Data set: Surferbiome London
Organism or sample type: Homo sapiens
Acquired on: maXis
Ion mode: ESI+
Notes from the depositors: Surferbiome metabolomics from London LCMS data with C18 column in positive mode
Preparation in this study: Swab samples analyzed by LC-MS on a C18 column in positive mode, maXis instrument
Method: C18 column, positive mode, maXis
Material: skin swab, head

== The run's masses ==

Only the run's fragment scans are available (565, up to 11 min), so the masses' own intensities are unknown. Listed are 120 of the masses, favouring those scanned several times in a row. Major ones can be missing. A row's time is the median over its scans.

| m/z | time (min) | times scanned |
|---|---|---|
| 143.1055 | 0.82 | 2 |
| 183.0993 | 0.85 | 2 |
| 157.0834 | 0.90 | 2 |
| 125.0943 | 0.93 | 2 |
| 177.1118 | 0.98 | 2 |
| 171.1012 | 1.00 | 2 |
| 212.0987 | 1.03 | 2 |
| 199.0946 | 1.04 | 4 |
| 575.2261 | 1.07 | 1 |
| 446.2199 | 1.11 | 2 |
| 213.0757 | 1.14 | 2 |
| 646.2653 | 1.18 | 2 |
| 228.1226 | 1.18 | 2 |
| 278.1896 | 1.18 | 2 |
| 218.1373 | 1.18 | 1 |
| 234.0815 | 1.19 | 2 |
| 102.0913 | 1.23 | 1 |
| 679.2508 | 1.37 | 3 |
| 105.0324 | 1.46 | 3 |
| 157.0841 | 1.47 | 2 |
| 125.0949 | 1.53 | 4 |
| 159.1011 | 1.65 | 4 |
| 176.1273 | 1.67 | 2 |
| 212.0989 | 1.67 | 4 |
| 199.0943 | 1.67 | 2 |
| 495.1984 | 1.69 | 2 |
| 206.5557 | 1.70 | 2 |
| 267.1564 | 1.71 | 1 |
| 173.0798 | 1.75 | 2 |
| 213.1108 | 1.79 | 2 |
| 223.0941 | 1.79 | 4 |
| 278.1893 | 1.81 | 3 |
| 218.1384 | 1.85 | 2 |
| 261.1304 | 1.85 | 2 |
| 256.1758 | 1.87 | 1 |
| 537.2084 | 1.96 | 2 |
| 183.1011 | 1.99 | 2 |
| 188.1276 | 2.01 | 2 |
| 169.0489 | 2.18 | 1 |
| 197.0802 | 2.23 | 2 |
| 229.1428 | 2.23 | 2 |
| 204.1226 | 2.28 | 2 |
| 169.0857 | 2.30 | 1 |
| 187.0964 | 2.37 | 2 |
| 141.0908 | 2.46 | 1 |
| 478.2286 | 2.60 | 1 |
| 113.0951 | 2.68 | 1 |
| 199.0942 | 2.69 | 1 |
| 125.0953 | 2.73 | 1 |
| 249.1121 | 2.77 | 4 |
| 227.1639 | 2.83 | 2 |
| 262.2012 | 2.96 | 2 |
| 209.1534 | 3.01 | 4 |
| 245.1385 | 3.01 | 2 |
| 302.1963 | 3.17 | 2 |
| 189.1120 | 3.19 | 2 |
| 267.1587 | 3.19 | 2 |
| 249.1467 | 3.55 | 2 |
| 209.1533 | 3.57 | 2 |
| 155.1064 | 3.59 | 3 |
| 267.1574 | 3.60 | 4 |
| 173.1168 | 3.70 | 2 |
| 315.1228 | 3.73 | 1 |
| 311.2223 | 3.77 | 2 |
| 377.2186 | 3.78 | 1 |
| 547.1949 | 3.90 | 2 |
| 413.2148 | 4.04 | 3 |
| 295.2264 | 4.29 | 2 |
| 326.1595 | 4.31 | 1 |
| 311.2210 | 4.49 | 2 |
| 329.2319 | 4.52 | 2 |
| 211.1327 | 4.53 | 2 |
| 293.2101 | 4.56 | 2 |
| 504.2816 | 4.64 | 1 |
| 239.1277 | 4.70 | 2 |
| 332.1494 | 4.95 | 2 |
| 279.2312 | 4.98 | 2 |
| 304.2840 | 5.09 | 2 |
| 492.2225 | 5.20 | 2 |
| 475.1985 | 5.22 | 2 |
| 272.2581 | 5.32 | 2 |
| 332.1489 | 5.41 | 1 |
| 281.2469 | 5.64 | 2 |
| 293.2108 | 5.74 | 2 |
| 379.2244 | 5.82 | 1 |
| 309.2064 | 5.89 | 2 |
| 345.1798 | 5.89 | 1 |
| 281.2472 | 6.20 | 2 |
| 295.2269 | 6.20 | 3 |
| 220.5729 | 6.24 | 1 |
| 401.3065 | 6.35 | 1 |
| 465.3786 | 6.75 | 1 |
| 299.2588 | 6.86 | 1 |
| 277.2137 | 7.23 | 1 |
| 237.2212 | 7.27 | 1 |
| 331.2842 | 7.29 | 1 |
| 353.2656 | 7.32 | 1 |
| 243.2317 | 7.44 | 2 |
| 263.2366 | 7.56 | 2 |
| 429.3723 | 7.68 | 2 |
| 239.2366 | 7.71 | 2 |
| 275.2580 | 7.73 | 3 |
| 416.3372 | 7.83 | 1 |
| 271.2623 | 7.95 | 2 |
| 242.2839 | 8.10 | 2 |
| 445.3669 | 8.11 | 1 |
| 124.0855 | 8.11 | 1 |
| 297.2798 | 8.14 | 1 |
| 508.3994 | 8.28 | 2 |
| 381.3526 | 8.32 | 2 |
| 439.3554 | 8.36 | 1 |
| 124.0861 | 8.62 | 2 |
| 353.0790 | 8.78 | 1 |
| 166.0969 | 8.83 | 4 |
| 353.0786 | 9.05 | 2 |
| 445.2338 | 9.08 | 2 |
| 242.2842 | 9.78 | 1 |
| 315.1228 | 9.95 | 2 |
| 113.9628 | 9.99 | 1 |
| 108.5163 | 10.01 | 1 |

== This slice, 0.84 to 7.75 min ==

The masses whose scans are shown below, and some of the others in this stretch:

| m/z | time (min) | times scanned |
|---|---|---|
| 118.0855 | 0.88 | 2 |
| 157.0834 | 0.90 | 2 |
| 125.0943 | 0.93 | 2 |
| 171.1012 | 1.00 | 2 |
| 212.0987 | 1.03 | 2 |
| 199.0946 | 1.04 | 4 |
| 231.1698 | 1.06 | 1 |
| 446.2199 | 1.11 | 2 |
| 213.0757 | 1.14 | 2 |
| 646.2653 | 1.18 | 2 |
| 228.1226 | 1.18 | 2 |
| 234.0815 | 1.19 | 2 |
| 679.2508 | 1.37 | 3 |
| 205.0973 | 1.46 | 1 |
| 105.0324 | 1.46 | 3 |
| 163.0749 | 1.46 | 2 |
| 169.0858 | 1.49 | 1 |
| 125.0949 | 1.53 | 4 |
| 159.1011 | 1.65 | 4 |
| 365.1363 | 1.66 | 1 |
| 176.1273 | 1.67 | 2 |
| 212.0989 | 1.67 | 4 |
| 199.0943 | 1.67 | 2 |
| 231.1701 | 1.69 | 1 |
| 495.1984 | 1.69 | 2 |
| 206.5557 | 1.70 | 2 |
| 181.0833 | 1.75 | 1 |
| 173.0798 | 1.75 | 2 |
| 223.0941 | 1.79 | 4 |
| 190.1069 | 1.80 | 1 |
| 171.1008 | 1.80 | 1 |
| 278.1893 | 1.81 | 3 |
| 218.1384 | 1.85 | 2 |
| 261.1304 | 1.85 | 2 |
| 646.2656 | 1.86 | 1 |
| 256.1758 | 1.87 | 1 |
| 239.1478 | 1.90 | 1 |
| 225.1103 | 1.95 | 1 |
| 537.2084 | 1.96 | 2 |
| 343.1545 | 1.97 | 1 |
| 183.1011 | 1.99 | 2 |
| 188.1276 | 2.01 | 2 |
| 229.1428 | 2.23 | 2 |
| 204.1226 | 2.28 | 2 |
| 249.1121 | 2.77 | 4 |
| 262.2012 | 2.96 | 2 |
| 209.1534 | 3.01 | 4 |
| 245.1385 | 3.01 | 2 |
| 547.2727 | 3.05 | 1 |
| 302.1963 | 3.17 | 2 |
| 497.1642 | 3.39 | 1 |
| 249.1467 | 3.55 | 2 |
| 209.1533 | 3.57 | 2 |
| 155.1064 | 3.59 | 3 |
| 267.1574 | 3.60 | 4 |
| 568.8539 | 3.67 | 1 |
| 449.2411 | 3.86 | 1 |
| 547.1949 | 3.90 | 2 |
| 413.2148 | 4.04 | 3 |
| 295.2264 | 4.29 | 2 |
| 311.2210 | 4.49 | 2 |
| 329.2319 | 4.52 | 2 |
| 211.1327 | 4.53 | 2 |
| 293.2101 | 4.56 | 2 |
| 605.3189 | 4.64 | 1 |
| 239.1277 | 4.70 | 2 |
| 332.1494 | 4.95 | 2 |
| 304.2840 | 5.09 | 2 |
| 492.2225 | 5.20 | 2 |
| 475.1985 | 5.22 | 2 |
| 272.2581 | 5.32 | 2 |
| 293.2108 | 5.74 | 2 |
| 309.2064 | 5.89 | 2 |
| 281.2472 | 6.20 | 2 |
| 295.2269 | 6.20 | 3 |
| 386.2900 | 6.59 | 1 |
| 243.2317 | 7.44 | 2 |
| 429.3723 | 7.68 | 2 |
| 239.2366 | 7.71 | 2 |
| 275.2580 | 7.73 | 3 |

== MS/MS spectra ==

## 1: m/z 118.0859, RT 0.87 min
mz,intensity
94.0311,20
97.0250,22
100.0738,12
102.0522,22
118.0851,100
Ion formula probably C5H12NO2+.

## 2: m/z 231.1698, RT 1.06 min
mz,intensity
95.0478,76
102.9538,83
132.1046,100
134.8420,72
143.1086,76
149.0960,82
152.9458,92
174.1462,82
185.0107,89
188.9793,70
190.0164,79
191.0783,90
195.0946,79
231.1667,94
No annotation.

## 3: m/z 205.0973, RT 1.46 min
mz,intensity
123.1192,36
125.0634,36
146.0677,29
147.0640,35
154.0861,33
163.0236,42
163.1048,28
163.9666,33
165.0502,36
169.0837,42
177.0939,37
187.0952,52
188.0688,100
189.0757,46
Neutral losses: NH3 to 188.0688.

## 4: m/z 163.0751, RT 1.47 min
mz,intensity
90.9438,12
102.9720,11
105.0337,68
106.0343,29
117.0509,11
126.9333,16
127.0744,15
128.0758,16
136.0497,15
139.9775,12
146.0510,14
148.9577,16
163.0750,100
Ion formula probably C10H11O2+. May be an in-source fragment.

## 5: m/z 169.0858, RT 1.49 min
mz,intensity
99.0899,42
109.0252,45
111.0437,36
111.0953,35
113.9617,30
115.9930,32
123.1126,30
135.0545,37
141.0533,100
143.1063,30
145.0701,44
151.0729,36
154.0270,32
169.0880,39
C9H13O3+; most likely C9H12O3 as [M+H]+. No structure assigned.

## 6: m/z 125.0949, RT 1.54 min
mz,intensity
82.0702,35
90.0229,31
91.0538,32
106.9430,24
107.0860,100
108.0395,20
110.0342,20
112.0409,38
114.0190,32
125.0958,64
By mass alone: 107.0860 C8H11+.

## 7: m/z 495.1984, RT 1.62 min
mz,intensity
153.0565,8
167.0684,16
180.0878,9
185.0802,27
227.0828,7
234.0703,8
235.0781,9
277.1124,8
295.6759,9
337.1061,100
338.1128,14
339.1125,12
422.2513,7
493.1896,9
No annotation.

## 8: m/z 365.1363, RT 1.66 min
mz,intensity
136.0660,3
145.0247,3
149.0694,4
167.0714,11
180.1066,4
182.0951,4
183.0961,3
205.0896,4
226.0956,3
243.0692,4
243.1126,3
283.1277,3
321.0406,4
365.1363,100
Ion formula probably C20H22NaO5+. Another ion of the same compound would help confirm this.

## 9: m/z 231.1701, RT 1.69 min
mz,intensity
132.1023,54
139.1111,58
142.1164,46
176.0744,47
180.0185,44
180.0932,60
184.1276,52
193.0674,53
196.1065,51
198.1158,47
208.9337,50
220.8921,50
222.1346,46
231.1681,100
By mass alone: 132.1023 C6H14NO2+.

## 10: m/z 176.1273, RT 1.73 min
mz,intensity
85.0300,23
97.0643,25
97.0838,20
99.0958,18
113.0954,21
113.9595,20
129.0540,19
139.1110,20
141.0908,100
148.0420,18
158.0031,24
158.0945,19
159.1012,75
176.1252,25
Ion formula probably C8H18NO3+.

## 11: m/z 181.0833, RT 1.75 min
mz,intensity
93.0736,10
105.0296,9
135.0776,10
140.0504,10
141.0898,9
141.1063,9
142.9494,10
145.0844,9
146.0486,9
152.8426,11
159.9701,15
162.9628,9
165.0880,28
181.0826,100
Ion formula probably C8H14NaO3+. Another ion of the same compound would help confirm this.

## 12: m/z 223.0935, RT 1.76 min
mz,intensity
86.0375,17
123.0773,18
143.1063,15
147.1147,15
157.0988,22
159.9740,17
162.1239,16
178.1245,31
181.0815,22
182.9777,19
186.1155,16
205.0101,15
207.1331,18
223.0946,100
Ion formula probably C10H16NaO4+. This scan alone may not settle the call.

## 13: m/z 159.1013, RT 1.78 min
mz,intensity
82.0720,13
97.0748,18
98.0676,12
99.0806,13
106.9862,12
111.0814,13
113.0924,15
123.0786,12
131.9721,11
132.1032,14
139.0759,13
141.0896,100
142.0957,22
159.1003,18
Ion formula probably C8H15O3+.

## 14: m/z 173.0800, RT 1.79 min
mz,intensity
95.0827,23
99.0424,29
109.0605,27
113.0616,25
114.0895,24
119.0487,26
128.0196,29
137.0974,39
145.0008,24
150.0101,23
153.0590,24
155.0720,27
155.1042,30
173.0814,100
Ion formula probably C8H13O4+. This scan alone may not settle the call. Some main peaks are unassigned, so the spectrum may be mixed.

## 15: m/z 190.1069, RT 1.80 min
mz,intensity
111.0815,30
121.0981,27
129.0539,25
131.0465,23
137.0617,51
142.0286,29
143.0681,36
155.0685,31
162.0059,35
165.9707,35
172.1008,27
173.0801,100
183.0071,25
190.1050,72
Neutral losses: NH3 to 173.0801, H2O + NH3 to 155.0685.

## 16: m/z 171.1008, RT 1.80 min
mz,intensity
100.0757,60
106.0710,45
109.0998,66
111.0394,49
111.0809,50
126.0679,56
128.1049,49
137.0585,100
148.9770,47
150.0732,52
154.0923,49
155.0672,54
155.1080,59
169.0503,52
Ion formula probably C9H15O3+. This scan alone may not settle the call.

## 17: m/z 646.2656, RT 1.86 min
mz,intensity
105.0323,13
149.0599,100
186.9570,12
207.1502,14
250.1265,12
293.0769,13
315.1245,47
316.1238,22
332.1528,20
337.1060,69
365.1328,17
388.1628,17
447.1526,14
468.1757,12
[2M+NH4]+ of C18H18O5; best candidate, uncertain: Diethylene glycol dibenzoate, O=C(OCCOCCOC(=O)c1ccccc1)c1ccccc1. Another ion of the same compound would help confirm this.
Assigned peaks:
- 105.0323 C7H5O+
- 149.0599 C9H9O2+
- 250.1265 C10H20NO6+
- 315.1245 C21H17NO2+•
- 316.1238 C10H22NO10+
- 332.1528 C11H26NO10+
- 337.1060 C20H17O5+
- 447.1526 C22H25NO9+•

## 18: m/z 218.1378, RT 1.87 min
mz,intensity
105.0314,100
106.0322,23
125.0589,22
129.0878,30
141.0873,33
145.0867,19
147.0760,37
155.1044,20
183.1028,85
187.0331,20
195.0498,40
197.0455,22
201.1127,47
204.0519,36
The ion is C10H20NO4+. This scan alone may not settle the call. Some main peaks are unassigned, so the spectrum may be mixed.

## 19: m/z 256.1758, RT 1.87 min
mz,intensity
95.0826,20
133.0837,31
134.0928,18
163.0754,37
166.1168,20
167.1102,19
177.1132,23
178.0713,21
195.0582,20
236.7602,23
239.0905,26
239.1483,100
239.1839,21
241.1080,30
Neutral losses: NH3 to 239.1483.

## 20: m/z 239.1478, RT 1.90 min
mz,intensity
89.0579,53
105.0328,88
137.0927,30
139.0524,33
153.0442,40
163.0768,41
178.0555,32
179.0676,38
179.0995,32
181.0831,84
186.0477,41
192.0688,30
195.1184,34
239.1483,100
Ion formula probably C10H23O6+. This spectrum alone may not be enough to confirm it. Some main peaks are unassigned, so the spectrum may be mixed.

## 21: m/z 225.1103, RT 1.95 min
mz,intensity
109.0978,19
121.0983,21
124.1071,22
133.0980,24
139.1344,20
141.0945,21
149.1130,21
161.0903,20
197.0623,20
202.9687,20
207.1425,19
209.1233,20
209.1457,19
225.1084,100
Ion formula probably C10H18NaO4+.

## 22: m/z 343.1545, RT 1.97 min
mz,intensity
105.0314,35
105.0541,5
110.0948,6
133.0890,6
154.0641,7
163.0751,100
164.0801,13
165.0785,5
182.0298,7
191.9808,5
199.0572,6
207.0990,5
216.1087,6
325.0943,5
Likely Di(propylene glycol) dibenzoate, CC(COCC(C)OC(=O)c1ccccc1)OC(=O)c1ccccc1 or a close isomer (C20H22O5, [M+H]+).
Structure candidates for C20H22O5 [M+H]+, most likely first:
- Di(propylene glycol) dibenzoate, CC(COCC(C)OC(=O)c1ccccc1)OC(=O)c1ccccc1, p=0.43
- 2-(2-benzoyloxypropoxy)propyl benzoate, CC(COC(=O)c1ccccc1)OCC(C)OC(=O)c1ccccc1, p=0.08
- 3-(3-benzoyloxypropoxy)propyl benzoate, O=C(OCCCOCCCOC(=O)c1ccccc1)c1ccccc1, p=0.05
- other, p=0.44
Assigned peaks:
- 105.0541 C4H9O3+
- 163.0751 C10H11O2+

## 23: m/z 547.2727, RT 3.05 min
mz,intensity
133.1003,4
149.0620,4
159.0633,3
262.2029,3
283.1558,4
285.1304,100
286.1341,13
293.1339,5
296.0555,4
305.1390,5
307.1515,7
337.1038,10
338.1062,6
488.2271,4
C24H44NaO12+; most likely C12H22O6 as [2M+Na]+. No structure assigned. Another ion of the same compound would help confirm this.
Assigned peaks:
- 133.1003 C10H13+
- 293.1339 C14H22NaO5+
- 307.1515 C15H24NaO5+

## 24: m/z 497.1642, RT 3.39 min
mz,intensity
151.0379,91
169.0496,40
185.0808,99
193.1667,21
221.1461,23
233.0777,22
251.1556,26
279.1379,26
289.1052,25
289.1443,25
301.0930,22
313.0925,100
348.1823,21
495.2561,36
Ion formula probably C23H29O12+. This scan alone may not settle the call.

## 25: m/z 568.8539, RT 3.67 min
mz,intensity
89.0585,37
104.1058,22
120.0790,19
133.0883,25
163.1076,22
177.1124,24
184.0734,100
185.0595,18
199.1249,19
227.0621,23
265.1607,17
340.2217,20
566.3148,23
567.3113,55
By mass alone: 104.1058 C5H14NO+, 89.0585 C4H9O2+.

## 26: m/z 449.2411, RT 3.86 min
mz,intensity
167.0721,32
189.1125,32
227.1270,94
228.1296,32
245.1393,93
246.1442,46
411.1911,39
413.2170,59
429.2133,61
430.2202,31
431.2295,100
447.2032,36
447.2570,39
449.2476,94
Neutral losses: H2O to 431.2295, 2 H2O to 413.2170.

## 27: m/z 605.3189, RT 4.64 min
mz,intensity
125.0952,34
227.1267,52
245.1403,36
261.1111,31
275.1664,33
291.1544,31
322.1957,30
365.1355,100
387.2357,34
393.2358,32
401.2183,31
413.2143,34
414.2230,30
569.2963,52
Neutral losses: 2 H2O to 569.2963.

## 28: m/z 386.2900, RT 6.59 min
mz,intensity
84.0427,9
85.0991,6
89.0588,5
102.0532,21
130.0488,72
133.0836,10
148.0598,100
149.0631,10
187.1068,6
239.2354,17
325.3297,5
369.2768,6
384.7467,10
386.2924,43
Likely N-Palmitoyl glutamic acid, CCCCCCCCCCCCCCCC(=O)NC(CCC(=O)O)C(=O)O or a close isomer (C21H39NO5, [M+H]+). Likely class: Carboxylic acids and derivatives. This scan alone may not settle the call.
Assigned peaks:
- 130.0488 C5H8NO3+
- 148.0598 C5H10NO4+
- 239.2354 C16H31O+
- 386.2924 C21H40NO5+ precursor

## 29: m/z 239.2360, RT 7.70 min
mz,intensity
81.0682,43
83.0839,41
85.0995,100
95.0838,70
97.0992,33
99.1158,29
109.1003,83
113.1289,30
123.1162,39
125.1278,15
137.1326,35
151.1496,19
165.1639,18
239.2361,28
The ion is C16H31O+. This scan alone may not settle the call. Some main peaks are unassigned, so the spectrum may be mixed.

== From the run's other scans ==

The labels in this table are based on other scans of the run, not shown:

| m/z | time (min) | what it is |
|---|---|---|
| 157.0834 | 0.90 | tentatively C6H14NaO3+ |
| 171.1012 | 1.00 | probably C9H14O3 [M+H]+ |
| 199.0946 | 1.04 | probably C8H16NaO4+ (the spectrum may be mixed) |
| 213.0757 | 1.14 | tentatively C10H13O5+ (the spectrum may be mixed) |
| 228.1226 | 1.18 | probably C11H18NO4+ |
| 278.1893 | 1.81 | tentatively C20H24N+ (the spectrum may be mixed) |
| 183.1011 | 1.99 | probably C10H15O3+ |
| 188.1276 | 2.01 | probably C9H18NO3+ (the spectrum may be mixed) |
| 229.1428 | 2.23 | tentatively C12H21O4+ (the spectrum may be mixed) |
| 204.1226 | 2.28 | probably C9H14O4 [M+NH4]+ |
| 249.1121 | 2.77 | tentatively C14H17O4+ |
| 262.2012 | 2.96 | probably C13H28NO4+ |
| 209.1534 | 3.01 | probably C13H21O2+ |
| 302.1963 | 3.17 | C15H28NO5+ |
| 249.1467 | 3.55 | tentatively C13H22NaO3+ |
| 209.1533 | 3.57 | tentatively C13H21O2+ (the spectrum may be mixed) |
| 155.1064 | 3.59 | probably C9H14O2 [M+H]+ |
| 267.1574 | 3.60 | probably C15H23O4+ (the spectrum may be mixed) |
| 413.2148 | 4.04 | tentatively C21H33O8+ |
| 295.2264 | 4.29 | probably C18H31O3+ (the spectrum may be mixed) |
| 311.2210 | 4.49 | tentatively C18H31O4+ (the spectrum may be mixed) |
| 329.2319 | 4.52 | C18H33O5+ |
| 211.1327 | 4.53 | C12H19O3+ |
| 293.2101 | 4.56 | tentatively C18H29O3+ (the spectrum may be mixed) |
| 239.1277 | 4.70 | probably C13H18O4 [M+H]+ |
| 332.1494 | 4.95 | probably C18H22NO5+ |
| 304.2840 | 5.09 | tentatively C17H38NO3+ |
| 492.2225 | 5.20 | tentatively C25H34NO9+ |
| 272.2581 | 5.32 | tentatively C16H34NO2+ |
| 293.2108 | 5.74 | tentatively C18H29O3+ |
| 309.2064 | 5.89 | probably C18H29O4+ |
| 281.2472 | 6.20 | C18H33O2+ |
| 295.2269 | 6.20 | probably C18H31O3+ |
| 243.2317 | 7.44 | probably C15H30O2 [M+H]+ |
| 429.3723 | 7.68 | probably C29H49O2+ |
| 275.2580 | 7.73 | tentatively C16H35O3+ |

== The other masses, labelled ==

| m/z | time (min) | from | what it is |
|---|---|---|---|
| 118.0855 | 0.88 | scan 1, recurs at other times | tentatively C5H12NO2+ (perhaps background, or a peak's tail) |
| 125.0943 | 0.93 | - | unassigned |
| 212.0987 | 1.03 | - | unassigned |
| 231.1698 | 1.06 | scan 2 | unassigned |
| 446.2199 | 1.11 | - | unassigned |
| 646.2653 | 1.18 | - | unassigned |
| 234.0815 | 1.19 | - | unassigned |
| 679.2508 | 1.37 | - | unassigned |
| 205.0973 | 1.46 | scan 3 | unassigned |
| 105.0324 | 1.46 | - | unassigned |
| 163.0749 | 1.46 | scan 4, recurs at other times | tentatively C10H11O2+ (perhaps background, or a peak's tail) |
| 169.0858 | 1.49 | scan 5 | probably C9H12O3 [M+H]+ |
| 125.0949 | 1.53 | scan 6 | unassigned |
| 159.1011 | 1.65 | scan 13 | tentatively C8H15O3+ |
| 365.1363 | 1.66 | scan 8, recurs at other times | tentatively C20H22NaO5+ (perhaps background, or a peak's tail) |
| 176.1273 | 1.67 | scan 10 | tentatively C8H18NO3+ |
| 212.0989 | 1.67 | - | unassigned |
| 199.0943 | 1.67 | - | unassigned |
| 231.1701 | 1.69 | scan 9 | unassigned |
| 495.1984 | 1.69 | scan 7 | unassigned |
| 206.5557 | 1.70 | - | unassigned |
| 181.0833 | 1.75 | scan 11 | tentatively C8H14NaO3+ |
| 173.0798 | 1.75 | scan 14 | tentatively C8H13O4+ (the spectrum may be mixed) |
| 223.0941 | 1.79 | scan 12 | tentatively C10H16NaO4+ |
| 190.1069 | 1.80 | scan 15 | unassigned |
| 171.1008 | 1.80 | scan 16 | tentatively C9H15O3+ |
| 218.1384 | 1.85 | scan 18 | probably C10H20NO4+ (the spectrum may be mixed) |
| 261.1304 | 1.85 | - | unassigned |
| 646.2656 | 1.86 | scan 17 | tentatively Diethylene glycol dibenzoate, C18H18O5 [2M+NH4]+, usually a lab contaminant |
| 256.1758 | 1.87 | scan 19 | unassigned |
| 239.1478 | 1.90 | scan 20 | tentatively C10H23O6+ (the spectrum may be mixed) |
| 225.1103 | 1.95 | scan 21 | tentatively C10H18NaO4+ |
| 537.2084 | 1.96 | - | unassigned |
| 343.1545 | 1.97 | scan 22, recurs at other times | likely Di(propylene glycol) dibenzoate or an isomer, C20H22O5 [M+H]+, usually a lab contaminant (perhaps background, or a peak's tail) |
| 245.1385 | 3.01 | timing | probably [M+H-H2O]+ of the molecule that gives 547.2727 (C12H22O6) |
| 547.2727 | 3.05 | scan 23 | probably C12H22O6 [2M+Na]+ |
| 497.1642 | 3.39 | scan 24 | tentatively C23H29O12+ |
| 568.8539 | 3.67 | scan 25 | unassigned |
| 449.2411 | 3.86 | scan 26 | unassigned |
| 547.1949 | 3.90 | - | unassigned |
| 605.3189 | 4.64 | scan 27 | unassigned |
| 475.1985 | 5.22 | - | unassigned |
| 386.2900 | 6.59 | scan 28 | likely N-Palmitoyl glutamic acid or an isomer, C21H39NO5 [M+H]+ |
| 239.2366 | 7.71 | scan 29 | probably C16H31O+ (the spectrum may be mixed) |

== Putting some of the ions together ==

- At 3.05 min, 2 masses probably come from one molecule, C12H22O6: 547.2727 [2M+Na]+ and 245.1385 [M+H-H2O]+.